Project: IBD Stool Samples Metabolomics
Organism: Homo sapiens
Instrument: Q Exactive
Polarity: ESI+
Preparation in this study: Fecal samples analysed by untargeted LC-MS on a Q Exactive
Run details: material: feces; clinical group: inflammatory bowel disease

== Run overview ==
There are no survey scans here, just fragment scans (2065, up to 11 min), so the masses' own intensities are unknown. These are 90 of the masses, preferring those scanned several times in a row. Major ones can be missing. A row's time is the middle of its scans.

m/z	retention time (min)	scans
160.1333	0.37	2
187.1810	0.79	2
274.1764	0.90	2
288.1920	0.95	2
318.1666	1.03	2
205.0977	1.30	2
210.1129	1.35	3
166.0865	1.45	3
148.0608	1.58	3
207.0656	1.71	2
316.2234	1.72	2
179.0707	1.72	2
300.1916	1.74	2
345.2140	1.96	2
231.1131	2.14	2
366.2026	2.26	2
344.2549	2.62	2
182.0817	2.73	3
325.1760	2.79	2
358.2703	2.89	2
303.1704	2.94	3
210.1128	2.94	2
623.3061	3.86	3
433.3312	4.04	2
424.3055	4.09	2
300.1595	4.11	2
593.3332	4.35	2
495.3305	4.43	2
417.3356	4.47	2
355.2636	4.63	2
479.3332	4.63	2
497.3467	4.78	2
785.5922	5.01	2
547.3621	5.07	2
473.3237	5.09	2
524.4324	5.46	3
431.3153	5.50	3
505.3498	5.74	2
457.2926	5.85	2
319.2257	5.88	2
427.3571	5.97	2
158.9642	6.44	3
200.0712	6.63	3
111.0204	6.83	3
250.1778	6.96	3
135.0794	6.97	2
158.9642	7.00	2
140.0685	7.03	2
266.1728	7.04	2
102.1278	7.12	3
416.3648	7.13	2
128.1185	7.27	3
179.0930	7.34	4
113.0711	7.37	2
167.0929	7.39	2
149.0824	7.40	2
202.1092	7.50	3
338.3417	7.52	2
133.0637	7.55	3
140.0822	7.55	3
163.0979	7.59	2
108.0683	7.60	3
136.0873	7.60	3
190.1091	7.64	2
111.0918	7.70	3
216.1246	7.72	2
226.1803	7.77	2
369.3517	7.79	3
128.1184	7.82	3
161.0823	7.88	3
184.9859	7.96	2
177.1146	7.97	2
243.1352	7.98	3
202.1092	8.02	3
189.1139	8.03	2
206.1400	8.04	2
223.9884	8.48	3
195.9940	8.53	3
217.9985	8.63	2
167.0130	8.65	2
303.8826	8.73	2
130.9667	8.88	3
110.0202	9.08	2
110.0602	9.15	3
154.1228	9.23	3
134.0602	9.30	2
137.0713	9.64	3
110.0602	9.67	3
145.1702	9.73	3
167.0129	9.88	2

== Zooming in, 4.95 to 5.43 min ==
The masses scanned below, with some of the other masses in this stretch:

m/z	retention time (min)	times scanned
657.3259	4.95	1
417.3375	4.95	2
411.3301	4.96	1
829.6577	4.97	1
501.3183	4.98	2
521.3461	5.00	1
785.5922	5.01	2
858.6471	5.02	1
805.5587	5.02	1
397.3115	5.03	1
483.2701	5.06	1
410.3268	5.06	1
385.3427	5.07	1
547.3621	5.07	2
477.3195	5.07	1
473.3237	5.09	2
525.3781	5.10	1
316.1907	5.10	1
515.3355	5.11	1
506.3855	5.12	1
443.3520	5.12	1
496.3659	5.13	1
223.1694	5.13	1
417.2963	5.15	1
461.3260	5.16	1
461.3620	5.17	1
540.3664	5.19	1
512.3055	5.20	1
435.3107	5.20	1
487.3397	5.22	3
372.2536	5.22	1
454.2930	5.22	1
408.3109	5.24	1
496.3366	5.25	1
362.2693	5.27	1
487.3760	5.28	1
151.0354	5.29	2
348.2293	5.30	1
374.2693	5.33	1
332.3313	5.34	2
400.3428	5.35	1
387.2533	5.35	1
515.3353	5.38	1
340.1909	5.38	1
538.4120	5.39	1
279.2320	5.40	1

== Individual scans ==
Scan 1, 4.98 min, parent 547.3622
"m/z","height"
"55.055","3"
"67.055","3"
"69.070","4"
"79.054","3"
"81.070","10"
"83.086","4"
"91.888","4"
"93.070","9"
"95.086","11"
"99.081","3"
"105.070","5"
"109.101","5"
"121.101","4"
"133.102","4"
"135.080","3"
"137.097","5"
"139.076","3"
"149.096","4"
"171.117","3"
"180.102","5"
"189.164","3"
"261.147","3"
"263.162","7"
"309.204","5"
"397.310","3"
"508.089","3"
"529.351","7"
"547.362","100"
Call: Precursor loses H2O to 529.351. By mass alone: 171.117 C13H15+, 149.096 C10H13O+, 139.076 C8H11O2+, 137.097 C9H13O+, 135.080 C9H11O+, 133.102 C10H13+, 121.101 C9H13+, 109.101 C8H13+, 105.070 C8H9+, 99.081 C6H11O+, 95.086 C7H11+, 93.070 C7H9+, 83.086 C6H11+, 81.070 C6H9+, 79.054 C6H7+, 69.070 C5H9+, 67.055 C5H7+, 55.055 C4H7+. Formula candidates: C30H52NaO7+ 0.08.

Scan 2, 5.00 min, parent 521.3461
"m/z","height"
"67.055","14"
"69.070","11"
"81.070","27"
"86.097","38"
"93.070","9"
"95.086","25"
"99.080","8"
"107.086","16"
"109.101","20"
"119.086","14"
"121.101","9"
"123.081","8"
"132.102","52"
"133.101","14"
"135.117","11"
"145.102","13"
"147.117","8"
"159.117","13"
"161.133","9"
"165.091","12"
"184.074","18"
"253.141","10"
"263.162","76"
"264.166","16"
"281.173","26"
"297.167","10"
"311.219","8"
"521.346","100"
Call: By mass alone: 161.133 C12H17+, 159.117 C12H15+, 147.117 C11H15+, 145.102 C11H13+, 135.117 C10H15+, 133.101 C10H13+, 132.102 C6H14NO2+, 123.081 C8H11O+, 121.101 C9H13+, 119.086 C9H11+, 109.101 C8H13+, 107.086 C8H11+, 99.080 C6H11O+, 95.086 C7H11+, 93.070 C7H9+, 86.097 C5H12N+, 81.070 C6H9+, 69.070 C5H9+, 67.055 C5H7+.

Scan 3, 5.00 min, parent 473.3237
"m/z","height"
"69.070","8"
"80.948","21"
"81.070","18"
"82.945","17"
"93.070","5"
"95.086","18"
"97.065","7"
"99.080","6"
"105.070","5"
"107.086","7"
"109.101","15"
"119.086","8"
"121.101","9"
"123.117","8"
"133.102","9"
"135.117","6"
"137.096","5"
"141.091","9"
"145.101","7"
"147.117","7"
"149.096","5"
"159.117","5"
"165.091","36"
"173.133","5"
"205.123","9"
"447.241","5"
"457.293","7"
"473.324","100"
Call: [M+Na]+ of C27H46O5, probably trihydroxycholestanoic acid, CC(CCCC(C)C1CCC2C3C(O)CC4CC(O)CCC4(C)C3CC(O)C12C)C(=O)O. Likely class: Steroids and steroid derivatives. This ion alone may not settle the call.
Peaks: 69.070 = C5H9+ | 81.070 = C6H9+ | 93.070 = C7H9+ | 95.086 = C7H11+ | 97.065 = C6H9O+ | 99.080 = C6H11O+ | 105.070 = C8H9+ | 107.086 = C8H11+ | 109.101 = C8H13+ | 119.086 = C9H11+ | 121.101 = C9H13+ | 123.117 = C9H15+ | 133.102 = C10H13+ | 135.117 = C10H15+ | 137.096 = C9H13O+ | 141.091 = C8H13O2+ | 145.101 = C11H13+ | 147.117 = C11H15+ | 149.096 = C10H13O+ | 159.117 = C12H15+ | 165.091 = C10H13O2+ | 173.133 = C13H17+ | 205.123 = C13H17O2+ | 457.293 = C26H42NaO5+ | 473.324 = precursor

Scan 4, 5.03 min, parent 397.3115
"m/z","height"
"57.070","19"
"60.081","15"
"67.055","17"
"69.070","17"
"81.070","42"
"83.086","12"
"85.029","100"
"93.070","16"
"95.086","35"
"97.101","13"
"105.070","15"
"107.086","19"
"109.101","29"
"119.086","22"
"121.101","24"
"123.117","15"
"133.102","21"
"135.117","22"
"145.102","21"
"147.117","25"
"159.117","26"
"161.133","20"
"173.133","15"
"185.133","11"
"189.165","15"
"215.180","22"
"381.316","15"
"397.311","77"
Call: The ion is C27H41O2+.
Peaks: 57.070 = C4H9+ | 67.055 = C5H7+ | 69.070 = C5H9+ | 81.070 = C6H9+ | 83.086 = C6H11+ | 85.029 = C4H5O2+ | 93.070 = C7H9+ | 95.086 = C7H11+ | 97.101 = C7H13+ | 105.070 = C8H9+ | 107.086 = C8H11+ | 109.101 = C8H13+ | 119.086 = C9H11+ | 121.101 = C9H13+ | 123.117 = C9H15+ | 133.102 = C10H13+ | 135.117 = C10H15+ | 145.102 = C11H13+ | 147.117 = C11H15+ | 159.117 = C12H15+ | 161.133 = C12H17+ | 173.133 = C13H17+ | 185.133 = C14H17+ | 189.165 = C14H21+ | 215.180 = C16H23+ | 397.311 = precursor

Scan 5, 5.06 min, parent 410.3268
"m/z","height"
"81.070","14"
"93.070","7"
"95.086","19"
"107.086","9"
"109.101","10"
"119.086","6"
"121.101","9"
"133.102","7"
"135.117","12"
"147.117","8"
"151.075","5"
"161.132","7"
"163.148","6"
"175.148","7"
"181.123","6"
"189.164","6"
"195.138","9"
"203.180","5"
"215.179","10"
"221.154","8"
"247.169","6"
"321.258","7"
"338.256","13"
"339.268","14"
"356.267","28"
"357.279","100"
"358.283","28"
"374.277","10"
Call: C24H40O4, [M+NH4]+: ChenoDeoxyCholic acid or an isomer (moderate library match). CC(CCC(=O)O)C1CCC2C3C(O)CC4CC(O)CCC4(C)C3CCC12C Alternative with the same formula: Deoxycholic acid (CC(CCC(=O)O)C1CCC2C3CCC4CC(O)CCC4(C)C3CC(O)C12C). Belongs to Lipids and lipid-like molecules / Steroids and steroid derivatives.
Peaks: 81.070 = C6H9+ | 93.070 = C7H9+ | 95.086 = C7H11+ | 107.086 = C8H11+ | 109.101 = C8H13+ | 119.086 = C9H11+ | 121.101 = C9H13+ | 133.102 = C10H13+ | 135.117 = C10H15+ | 147.117 = C11H15+ | 161.132 = C12H17+ | 163.148 = C12H19+ | 175.148 = C13H19+ | 181.123 = C11H17O2+ | 189.164 = C14H21+ | 195.138 = C12H19O2+ | 215.179 = C16H23+ | 221.154 = C14H21O2+ | 321.258 = C24H33+ | 357.279 = C24H37O2+

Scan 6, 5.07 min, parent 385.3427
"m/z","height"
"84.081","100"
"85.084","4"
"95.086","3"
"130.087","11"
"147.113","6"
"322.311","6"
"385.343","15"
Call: C22H45N2O3+; most likely C22H44N2O3 as [M+H]+. No structure assigned. Likely class: Carboxylic acids and derivatives.
Possible structures for C22H44N2O3 [M+H]+ (probability): 18% 2-amino-6-(hexadecanoylamino)hexanoic acid, CCCCCCCCCCCCCCCC(=O)NCCCCC(N)C(=O)O | 12% Lys-C16:0, CCCCCCCCCCCCCCCC(=O)NC(CCCCN)C(=O)O | 70% something else
Peaks: 84.081 = C5H10N+ | 130.087 = C6H12NO2+ | 147.113 = C6H15N2O2+ | 322.311 = C21H40NO+ | 385.343 = precursor

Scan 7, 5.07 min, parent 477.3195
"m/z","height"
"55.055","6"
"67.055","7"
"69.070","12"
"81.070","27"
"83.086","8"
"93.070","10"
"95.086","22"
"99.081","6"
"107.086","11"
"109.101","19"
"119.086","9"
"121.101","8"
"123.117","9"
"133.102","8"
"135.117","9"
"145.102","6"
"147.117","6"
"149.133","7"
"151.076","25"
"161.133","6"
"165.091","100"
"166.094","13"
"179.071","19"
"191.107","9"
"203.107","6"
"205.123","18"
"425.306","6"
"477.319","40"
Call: By mass alone: 161.133 C12H17+, 151.076 C9H11O2+, 149.133 C11H17+, 147.117 C11H15+, 145.102 C11H13+, 135.117 C10H15+, 133.102 C10H13+, 123.117 C9H15+, 121.101 C9H13+, 119.086 C9H11+, 109.101 C8H13+, 107.086 C8H11+, 99.081 C6H11O+, 95.086 C7H11+, 93.070 C7H9+, 83.086 C6H11+, 81.070 C6H9+, 69.070 C5H9+, 67.055 C5H7+, 55.055 C4H7+. Formula candidates: C26H46NaO6+ 0.26.

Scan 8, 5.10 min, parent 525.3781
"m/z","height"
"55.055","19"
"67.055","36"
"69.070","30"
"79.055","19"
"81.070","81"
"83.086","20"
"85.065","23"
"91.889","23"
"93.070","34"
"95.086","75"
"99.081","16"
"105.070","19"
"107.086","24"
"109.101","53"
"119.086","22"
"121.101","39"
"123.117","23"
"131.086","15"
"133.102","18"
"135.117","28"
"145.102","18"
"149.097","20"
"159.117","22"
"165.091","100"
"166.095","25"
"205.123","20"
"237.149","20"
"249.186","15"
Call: Ion formula probably C30H53O7+.
Possible structures for C30H52O7 [M+H]+ (probability): 10% Cubensic acid, CCC(C)CC(C=C(C)C(O)C(C)C=CC(O)C(C)C=CC(O)C(C)C=C(C)C(O)C(C)C(=O)O)CO | 90% something else
Peaks: 55.055 = C4H7+ | 67.055 = C5H7+ | 69.070 = C5H9+ | 79.055 = C6H7+ | 81.070 = C6H9+ | 83.086 = C6H11+ | 85.065 = C5H9O+ | 93.070 = C7H9+ | 95.086 = C7H11+ | 99.081 = C6H11O+ | 105.070 = C8H9+ | 107.086 = C8H11+ | 109.101 = C8H13+ | 119.086 = C9H11+ | 121.101 = C9H13+ | 123.117 = C9H15+ | 131.086 = C10H11+ | 133.102 = C10H13+ | 135.117 = C10H15+ | 145.102 = C11H13+ | 149.097 = C10H13O+ | 159.117 = C12H15+ | 165.091 = C10H13O2+ | 205.123 = C13H17O2+ | 237.149 = C14H21O3+ | 249.186 = C16H25O2+

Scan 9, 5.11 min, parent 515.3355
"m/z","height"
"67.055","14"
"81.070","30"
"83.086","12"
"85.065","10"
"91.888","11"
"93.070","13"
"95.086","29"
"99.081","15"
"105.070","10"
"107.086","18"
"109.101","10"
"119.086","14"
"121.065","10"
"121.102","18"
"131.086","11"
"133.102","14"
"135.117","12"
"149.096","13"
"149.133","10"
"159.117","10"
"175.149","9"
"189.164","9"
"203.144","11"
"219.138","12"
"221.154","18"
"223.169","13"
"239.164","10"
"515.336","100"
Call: C31H47O6+ fits the precursor's mass; [M+H]+ of C31H46O6. Structure not assigned.
Peaks: 67.055 = C5H7+ | 81.070 = C6H9+ | 83.086 = C6H11+ | 85.065 = C5H9O+ | 93.070 = C7H9+ | 95.086 = C7H11+ | 99.081 = C6H11O+ | 105.070 = C8H9+ | 107.086 = C8H11+ | 109.101 = C8H13+ | 119.086 = C9H11+ | 121.065 = C8H9O+ | 121.102 = C9H13+ | 131.086 = C10H11+ | 133.102 = C10H13+ | 135.117 = C10H15+ | 149.096 = C10H13O+ | 149.133 = C11H17+ | 159.117 = C12H15+ | 175.149 = C13H19+ | 189.164 = C14H21+ | 203.144 = C14H19O+ | 219.138 = C14H19O2+ | 221.154 = C14H21O2+ | 223.169 = C14H23O2+ | 239.164 = C14H23O3+ | 515.336 = precursor

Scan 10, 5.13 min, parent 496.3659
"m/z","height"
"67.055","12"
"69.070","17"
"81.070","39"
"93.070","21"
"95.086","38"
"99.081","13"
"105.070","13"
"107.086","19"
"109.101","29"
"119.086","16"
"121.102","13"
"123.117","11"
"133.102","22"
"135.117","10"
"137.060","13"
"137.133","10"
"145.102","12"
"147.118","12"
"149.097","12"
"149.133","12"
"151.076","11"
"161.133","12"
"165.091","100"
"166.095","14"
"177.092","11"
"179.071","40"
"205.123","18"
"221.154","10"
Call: By mass alone: 161.133 C12H17+, 151.076 C9H11O2+, 149.133 C11H17+, 149.097 C10H13O+, 147.118 C11H15+, 145.102 C11H13+, 137.133 C10H17+, 137.060 C8H9O2+, 135.117 C10H15+, 133.102 C10H13+, 123.117 C9H15+, 121.102 C9H13+, 119.086 C9H11+, 109.101 C8H13+, 107.086 C8H11+, 105.070 C8H9+, 99.081 C6H11O+, 95.086 C7H11+, 93.070 C7H9+, 81.070 C6H9+, 69.070 C5H9+, 67.055 C5H7+.

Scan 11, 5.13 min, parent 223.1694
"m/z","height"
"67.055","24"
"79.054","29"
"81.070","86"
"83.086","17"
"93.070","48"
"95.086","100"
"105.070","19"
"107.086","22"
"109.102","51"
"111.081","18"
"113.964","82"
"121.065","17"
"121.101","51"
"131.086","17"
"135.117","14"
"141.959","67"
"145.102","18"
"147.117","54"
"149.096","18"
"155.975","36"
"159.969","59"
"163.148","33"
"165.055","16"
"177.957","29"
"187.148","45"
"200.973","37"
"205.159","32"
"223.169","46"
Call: The ion is C14H23O2+.
Peaks: 67.055 = C5H7+ | 79.054 = C6H7+ | 81.070 = C6H9+ | 83.086 = C6H11+ | 93.070 = C7H9+ | 95.086 = C7H11+ | 105.070 = C8H9+ | 107.086 = C8H11+ | 109.102 = C8H13+ | 111.081 = C7H11O+ | 121.065 = C8H9O+ | 121.101 = C9H13+ | 135.117 = C10H15+ | 145.102 = C11H13+ | 147.117 = C11H15+ | 149.096 = C10H13O+ | 163.148 = C12H19+ | 187.148 = C14H19+ | 205.159 = C14H21O+ | 223.169 = precursor

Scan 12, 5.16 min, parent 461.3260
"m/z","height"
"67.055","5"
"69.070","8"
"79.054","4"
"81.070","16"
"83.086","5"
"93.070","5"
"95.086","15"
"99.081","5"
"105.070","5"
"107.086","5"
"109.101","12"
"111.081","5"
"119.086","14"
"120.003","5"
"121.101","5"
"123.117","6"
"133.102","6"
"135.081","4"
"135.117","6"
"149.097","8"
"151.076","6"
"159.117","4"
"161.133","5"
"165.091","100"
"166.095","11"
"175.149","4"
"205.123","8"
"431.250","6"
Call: The ion is C28H45O5+.
Peaks: 67.055 = C5H7+ | 69.070 = C5H9+ | 79.054 = C6H7+ | 81.070 = C6H9+ | 83.086 = C6H11+ | 93.070 = C7H9+ | 95.086 = C7H11+ | 99.081 = C6H11O+ | 105.070 = C8H9+ | 107.086 = C8H11+ | 109.101 = C8H13+ | 111.081 = C7H11O+ | 119.086 = C9H11+ | 121.101 = C9H13+ | 123.117 = C9H15+ | 133.102 = C10H13+ | 135.117 = C10H15+ | 149.097 = C10H13O+ | 151.076 = C9H11O2+ | 159.117 = C12H15+ | 161.133 = C12H17+ | 165.091 = C10H13O2+ | 175.149 = C13H19+ | 205.123 = C13H17O2+

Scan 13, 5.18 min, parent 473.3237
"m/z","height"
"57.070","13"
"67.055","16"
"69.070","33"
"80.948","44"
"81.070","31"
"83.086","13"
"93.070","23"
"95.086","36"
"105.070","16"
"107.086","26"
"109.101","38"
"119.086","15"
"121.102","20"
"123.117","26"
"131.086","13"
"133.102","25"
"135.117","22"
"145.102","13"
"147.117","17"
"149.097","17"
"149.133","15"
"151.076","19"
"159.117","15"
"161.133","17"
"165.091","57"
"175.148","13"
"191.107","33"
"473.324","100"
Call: By mass alone: 161.133 C12H17+, 159.117 C12H15+, 151.076 C9H11O2+, 149.133 C11H17+, 149.097 C10H13O+, 147.117 C11H15+, 145.102 C11H13+, 135.117 C10H15+, 133.102 C10H13+, 131.086 C10H11+, 123.117 C9H15+, 121.102 C9H13+, 119.086 C9H11+, 109.101 C8H13+, 107.086 C8H11+, 105.070 C8H9+, 95.086 C7H11+, 93.070 C7H9+, 83.086 C6H11+, 81.070 C6H9+, 69.070 C5H9+, 67.055 C5H7+, 57.070 C4H9+.

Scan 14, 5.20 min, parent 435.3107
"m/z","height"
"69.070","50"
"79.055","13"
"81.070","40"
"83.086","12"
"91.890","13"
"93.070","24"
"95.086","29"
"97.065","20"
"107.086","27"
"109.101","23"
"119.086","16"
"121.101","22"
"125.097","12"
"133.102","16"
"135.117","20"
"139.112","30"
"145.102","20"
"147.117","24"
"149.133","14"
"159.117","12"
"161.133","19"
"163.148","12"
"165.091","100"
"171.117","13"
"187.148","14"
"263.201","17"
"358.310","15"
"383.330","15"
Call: The ion is C26H43O5+.
Peaks: 69.070 = C5H9+ | 79.055 = C6H7+ | 81.070 = C6H9+ | 83.086 = C6H11+ | 93.070 = C7H9+ | 95.086 = C7H11+ | 97.065 = C6H9O+ | 107.086 = C8H11+ | 109.101 = C8H13+ | 119.086 = C9H11+ | 121.101 = C9H13+ | 125.097 = C8H13O+ | 133.102 = C10H13+ | 135.117 = C10H15+ | 139.112 = C9H15O+ | 145.102 = C11H13+ | 147.117 = C11H15+ | 149.133 = C11H17+ | 159.117 = C12H15+ | 161.133 = C12H17+ | 163.148 = C12H19+ | 165.091 = C10H13O2+ | 171.117 = C13H15+ | 187.148 = C14H19+ | 263.201 = C17H27O2+

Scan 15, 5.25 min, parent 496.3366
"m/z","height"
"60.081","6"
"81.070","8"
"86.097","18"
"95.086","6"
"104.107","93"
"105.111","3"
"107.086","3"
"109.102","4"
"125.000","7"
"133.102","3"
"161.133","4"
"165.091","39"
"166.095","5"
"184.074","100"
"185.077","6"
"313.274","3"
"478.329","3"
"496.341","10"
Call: By mass alone: 104.107 C5H14NO+, 95.086 C7H11+, 86.097 C5H12N+, 81.070 C6H9+, 60.081 C3H10N+. Possible markers: 104.107 (choline).

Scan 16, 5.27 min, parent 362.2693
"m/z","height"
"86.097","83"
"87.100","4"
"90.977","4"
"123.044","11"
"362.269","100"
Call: C22H36NO3+; most likely C22H35NO3 as [M+H]+. No structure assigned.
Possible structures for C22H35NO3 [M+H]+ (probability): 21% O=C(CCCCCCCCCCc1ccc(O)c(O)c1)N1CCCCC1 (in silico) | 79% something else
Peaks: 86.097 = C5H12N+ | 123.044 = C7H7O2+ | 362.269 = precursor

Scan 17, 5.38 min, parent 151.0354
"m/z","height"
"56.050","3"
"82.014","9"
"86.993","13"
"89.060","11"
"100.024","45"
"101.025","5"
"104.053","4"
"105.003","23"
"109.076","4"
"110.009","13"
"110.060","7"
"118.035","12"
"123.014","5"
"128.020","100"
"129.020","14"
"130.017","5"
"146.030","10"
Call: Probably not a sample metabolite as such: magnesium adduct ion, MgC5H7N2O2+.

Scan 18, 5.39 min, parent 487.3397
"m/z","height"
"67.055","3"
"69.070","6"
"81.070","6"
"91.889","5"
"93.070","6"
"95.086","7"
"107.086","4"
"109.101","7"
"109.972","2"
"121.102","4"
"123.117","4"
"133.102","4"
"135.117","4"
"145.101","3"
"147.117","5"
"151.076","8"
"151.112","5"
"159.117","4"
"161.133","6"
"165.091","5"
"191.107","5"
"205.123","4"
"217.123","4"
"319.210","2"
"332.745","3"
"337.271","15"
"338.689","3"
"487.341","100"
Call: By mass alone: 161.133 C12H17+, 159.117 C12H15+, 151.112 C10H15O+, 151.076 C9H11O2+, 147.117 C11H15+, 145.101 C11H13+, 135.117 C10H15+, 133.102 C10H13+, 123.117 C9H15+, 121.102 C9H13+, 109.101 C8H13+, 107.086 C8H11+, 95.086 C7H11+, 93.070 C7H9+, 81.070 C6H9+, 69.070 C5H9+, 67.055 C5H7+. Formula candidates: C25H47N2O7+ 0.08.

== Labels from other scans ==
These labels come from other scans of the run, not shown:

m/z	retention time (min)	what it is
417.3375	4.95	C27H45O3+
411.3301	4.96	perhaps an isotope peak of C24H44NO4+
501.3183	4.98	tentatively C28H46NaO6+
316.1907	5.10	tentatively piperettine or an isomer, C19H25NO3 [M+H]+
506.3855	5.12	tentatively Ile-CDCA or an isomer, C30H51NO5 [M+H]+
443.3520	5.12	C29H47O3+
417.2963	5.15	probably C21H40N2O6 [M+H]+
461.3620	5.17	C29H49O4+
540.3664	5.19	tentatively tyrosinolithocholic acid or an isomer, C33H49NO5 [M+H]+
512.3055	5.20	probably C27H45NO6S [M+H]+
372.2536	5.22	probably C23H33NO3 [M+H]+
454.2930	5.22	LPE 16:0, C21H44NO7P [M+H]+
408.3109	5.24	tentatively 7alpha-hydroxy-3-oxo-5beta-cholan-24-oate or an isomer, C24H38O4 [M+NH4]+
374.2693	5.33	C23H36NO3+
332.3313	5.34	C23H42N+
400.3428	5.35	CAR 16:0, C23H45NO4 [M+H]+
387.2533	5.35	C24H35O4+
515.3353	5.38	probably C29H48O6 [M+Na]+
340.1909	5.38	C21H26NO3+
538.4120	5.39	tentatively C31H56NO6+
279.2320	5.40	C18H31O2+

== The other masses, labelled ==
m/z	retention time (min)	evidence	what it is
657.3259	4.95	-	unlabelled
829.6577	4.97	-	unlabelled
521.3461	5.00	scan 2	unlabelled
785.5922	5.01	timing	probably [2M+H]+ of the molecule that gives 410.3268 (tentatively ChenoDeoxyCholic acid or an isomer)
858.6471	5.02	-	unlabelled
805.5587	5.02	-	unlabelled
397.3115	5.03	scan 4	C27H41O2+
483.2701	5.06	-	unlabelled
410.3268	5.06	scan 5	tentatively ChenoDeoxyCholic acid or an isomer, C24H40O4 [M+NH4]+
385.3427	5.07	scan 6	probably C22H44N2O3 [M+H]+
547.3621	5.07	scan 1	unlabelled
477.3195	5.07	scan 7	unlabelled
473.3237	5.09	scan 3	likely trihydroxycholestanoic acid, C27H46O5 [M+Na]+
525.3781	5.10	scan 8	tentatively C30H53O7+
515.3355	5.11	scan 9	probably C31H46O6 [M+H]+
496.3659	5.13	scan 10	unlabelled
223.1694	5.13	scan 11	C14H23O2+
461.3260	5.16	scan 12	C28H45O5+
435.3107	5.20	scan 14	C26H43O5+
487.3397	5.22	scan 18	unlabelled
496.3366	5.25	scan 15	unlabelled
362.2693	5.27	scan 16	probably C22H35NO3 [M+H]+
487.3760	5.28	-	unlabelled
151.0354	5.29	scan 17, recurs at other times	probably a magnesium adduct ion (perhaps background, or a peak's tail)
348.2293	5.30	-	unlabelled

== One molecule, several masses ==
- At 5.06 min, 2 masses probably come from one molecule, tentatively ChenoDeoxyCholic acid or an isomer (C24H40O4): 410.3268 [M+NH4]+ and 785.5922 [2M+H]+.